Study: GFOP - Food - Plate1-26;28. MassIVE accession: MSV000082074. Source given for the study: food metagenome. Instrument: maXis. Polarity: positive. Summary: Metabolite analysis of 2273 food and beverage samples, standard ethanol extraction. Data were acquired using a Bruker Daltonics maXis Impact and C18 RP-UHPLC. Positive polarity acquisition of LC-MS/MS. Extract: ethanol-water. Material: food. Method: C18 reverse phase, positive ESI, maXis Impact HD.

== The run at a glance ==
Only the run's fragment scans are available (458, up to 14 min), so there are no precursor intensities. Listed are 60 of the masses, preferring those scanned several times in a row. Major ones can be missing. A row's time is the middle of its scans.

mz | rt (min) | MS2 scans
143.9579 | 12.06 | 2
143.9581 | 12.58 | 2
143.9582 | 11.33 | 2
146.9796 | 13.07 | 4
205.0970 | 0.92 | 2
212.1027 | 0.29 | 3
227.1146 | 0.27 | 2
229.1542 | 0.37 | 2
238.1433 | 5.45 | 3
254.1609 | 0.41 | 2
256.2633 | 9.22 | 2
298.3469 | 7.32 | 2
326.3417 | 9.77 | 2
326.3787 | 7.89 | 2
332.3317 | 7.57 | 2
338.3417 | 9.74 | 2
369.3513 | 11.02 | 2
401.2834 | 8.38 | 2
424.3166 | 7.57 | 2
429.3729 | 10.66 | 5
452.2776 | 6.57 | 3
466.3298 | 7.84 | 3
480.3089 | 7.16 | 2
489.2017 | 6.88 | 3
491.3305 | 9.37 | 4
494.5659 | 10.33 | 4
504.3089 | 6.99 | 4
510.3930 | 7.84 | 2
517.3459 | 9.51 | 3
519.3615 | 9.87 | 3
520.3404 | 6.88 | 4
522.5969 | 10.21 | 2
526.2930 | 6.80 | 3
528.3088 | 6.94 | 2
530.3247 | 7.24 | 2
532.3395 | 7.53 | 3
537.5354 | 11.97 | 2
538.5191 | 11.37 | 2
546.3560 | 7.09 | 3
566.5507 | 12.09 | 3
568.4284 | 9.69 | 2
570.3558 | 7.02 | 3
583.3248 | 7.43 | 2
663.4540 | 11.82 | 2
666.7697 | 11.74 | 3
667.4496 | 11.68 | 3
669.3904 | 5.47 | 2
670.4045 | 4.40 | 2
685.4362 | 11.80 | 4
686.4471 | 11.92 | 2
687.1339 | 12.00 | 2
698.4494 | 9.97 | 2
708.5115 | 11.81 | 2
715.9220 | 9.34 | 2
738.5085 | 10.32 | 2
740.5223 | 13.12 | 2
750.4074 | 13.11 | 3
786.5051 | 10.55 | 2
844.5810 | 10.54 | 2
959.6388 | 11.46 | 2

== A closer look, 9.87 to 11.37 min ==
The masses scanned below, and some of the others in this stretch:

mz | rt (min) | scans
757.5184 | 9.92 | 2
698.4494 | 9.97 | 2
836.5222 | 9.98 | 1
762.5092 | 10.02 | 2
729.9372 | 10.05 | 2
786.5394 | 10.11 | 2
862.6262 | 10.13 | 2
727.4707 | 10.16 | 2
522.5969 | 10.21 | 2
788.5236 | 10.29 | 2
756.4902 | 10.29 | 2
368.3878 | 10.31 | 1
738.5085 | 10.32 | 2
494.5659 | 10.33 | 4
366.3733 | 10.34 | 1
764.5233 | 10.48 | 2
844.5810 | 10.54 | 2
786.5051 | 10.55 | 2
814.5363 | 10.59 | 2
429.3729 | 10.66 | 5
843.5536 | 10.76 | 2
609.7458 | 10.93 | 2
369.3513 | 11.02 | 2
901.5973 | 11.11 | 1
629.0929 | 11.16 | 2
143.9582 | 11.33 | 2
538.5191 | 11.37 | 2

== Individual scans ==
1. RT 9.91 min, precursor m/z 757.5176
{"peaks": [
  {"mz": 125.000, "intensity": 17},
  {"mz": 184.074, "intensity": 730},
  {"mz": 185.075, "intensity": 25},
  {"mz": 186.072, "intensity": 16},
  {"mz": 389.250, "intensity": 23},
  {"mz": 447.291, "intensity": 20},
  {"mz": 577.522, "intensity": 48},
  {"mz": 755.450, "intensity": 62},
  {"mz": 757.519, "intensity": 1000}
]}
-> Best ion formula, uncertain: C41H75NO9P+. What was isolated is the M+1 isotope of that ion. Estimated probability 0.71.

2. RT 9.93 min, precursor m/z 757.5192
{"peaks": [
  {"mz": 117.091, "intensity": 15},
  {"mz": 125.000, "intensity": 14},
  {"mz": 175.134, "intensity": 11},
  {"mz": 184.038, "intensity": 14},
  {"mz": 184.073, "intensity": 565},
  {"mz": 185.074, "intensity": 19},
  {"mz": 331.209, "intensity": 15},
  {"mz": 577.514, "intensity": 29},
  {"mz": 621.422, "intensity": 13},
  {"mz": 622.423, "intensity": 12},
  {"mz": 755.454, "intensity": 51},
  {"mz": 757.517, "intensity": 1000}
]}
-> Best ion formula, uncertain: C41H75NO9P+. What was isolated is the M+1 isotope of that ion. Estimated probability 0.59.

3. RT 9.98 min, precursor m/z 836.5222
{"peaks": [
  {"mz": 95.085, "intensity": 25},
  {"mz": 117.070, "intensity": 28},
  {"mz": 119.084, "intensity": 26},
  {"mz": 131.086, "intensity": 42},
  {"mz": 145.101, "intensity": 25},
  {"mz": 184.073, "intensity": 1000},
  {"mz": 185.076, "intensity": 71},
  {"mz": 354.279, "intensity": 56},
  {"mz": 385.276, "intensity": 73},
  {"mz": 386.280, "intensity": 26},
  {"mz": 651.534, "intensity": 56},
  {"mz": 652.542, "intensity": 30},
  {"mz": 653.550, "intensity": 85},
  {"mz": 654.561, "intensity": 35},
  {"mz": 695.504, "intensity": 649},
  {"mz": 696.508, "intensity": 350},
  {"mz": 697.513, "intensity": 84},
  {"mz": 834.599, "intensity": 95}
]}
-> Best ion formula, uncertain: C49H75NO8P+. Estimated probability 0.59. Class: Glycerophospholipids.
Peak formulas, by exact mass:
131.086 C10H11+
184.073 C5H15NO4P+
354.279 C24H36NO+
651.534 C43H71O4+
695.504 C47H67O4+
696.508 C43H71NO4P+

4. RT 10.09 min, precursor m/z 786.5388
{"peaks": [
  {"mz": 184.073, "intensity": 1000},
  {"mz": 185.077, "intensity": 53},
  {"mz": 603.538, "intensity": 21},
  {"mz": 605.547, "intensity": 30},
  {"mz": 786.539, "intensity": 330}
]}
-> Best ion formula, uncertain: C44H78NNaO7P+. Another ion of the same compound would help confirm this. Estimated probability 0.82.

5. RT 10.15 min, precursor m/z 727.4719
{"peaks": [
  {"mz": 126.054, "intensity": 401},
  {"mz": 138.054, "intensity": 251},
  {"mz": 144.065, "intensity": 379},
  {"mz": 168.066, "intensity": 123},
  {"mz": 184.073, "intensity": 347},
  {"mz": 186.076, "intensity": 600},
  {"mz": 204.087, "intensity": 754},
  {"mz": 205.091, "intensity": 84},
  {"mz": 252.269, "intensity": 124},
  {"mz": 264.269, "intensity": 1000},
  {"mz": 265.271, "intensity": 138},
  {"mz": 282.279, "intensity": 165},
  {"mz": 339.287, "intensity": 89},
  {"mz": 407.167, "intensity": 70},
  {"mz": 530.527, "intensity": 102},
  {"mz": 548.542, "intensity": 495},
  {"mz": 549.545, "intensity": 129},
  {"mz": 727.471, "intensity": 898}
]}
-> Low-mass fragments fit 144.065 C6H10NO3+, 138.054 C7H8NO2+.

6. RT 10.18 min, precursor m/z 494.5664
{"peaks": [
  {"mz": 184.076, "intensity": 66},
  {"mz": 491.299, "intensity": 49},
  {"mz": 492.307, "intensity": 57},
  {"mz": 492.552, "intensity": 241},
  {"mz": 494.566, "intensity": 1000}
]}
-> Best ion formula, uncertain: C34H72N+.

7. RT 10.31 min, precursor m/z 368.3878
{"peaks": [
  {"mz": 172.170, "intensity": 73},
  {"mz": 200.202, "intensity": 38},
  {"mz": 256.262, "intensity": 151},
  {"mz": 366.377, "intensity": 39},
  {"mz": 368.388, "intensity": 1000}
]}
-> Likely formula C24H49NO ([M+H]+, ion C24H50NO+). Estimated probability 0.84. Class: Fatty Acyls. A better scan would help confirm this.
Candidates for C24H49NO [M+H]+, with the chance of each:
0.46 N-octylhexadecanamide, CCCCCCCCCCCCCCCC(=O)NCCCCCCCC
0.09 N-hexadecyloctanamide, CCCCCCCCCCCCCCCCNC(=O)CCCCCCC
0.07 14-methyl-N-octylpentadecanamide, CCCCCCCCNC(=O)CCCCCCCCCCCCC(C)C
0.03 N-dodecyldodecanamide, CCCCCCCCCCCCNC(=O)CCCCCCCCCCC
0.35 none of these
Peak formulas, by exact mass:
256.262 C16H34NO+
368.388 precursor

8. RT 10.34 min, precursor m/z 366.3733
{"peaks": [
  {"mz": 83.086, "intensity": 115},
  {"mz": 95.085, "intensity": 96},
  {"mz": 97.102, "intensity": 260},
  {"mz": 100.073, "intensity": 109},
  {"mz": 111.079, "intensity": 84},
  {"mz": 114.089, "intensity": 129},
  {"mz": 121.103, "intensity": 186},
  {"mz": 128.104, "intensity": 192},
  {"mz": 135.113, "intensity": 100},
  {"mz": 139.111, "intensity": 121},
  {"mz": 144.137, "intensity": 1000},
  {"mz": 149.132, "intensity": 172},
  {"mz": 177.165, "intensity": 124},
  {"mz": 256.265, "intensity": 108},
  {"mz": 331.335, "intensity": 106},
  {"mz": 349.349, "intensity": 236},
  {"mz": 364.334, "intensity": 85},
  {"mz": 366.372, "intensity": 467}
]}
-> Likely formula C24H47NO ([M+H]+, ion C24H48NO+). A better scan would help confirm this. Estimated probability 0.76.
Peak formulas, by exact mass:
83.086 C6H11+
95.085 C7H11+
97.102 C7H13+
111.079 C7H11O+
139.111 C9H15O+
144.137 C8H18NO+
149.132 C11H17+
331.335 C24H43+ (H2O + NH3 lost)
366.372 precursor

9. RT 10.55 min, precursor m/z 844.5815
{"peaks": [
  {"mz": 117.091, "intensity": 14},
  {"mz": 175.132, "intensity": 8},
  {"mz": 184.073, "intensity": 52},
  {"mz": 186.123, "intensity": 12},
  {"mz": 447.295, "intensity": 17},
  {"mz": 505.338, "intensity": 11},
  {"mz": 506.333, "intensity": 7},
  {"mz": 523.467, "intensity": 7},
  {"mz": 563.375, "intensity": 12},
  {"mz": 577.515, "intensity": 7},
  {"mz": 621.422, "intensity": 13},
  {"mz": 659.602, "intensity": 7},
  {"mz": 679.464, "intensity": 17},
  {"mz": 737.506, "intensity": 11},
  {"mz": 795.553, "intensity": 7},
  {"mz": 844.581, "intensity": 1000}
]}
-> Best ion formula, uncertain: C47H84NNaO8P+. Another ion of the same compound would help confirm this. Estimated probability 0.88.
Peak formulas, by exact mass:
117.091 C6H13O2+
175.132 C9H19O3+
523.467 C31H64NaO4+
621.422 C34H63NaO6P+
679.464 C37H69NaO7P+
844.581 precursor

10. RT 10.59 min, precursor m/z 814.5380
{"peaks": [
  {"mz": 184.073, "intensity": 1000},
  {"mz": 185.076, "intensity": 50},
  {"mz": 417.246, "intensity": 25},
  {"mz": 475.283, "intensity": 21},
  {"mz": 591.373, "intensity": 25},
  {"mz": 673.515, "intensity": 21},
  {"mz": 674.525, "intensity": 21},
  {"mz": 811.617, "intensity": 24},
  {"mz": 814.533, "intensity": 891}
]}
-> Ion formula C47H77NO8P+; adduct and structure open. Estimated probability 0.94. Class: Glycerophospholipids. A better scan would help confirm this.
Peak formulas, by exact mass:
184.073 C5H15NO4P+
814.533 precursor

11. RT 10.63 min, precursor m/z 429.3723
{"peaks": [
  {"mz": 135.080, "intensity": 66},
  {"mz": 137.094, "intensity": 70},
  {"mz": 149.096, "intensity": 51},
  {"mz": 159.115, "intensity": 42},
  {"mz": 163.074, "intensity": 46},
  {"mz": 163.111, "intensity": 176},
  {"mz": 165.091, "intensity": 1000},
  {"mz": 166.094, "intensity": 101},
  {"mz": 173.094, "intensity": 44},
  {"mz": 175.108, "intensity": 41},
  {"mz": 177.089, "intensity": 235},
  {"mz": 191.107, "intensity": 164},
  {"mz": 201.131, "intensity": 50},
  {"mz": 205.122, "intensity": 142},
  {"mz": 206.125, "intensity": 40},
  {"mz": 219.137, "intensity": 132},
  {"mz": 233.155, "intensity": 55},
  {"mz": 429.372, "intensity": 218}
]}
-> Ion formula C29H49O2+; adduct and structure open. Estimated probability 0.94. Class: Prenol lipids. A better scan would help confirm this.
Peak formulas, by exact mass:
135.080 C9H11O+
149.096 C10H13O+
159.115 C12H15+
163.111 C11H15O+
165.091 C10H13O2+
205.122 C13H17O2+
219.137 C14H19O2+
429.372 precursor

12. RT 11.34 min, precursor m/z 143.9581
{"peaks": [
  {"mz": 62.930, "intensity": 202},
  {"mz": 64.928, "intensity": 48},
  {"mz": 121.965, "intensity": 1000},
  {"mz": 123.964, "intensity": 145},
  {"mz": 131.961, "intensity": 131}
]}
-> Reads as inorganic or metal-containing ion. Estimated probability 0.80.

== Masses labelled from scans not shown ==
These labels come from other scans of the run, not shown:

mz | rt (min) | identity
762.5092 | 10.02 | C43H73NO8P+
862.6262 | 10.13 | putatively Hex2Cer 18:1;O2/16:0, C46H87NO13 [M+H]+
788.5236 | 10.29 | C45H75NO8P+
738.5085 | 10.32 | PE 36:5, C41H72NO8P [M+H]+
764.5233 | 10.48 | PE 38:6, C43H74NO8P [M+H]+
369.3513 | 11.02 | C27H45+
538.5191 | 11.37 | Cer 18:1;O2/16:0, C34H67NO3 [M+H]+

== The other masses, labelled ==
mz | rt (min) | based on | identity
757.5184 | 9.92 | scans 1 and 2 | perhaps an isotope peak of C41H75NO9P+
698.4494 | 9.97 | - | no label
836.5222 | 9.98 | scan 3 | tentatively C49H75NO8P+
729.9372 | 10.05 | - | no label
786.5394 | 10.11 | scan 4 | tentatively C44H78NNaO7P+
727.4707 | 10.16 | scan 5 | no label
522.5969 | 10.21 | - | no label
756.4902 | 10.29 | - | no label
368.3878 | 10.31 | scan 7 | probably C24H49NO [M+H]+
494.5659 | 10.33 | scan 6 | tentatively C34H72N+
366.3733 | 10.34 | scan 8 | probably C24H47NO [M+H]+
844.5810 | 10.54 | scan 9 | tentatively C47H84NNaO8P+
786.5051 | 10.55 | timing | probably [M+Na]+ of the molecule that gives 764.5233 (PE 38:6)
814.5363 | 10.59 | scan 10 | probably C47H77NO8P+
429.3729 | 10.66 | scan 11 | probably C29H49O2+
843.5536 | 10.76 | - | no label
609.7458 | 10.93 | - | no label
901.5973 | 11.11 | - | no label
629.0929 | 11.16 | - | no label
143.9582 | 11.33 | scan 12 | probably an inorganic or metal-containing ion

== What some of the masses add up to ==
- At 10.48 min, 2 masses probably come from one molecule, PE 38:6 (C43H74NO8P): 764.5233 [M+H]+ and 786.5051 [M+Na]+.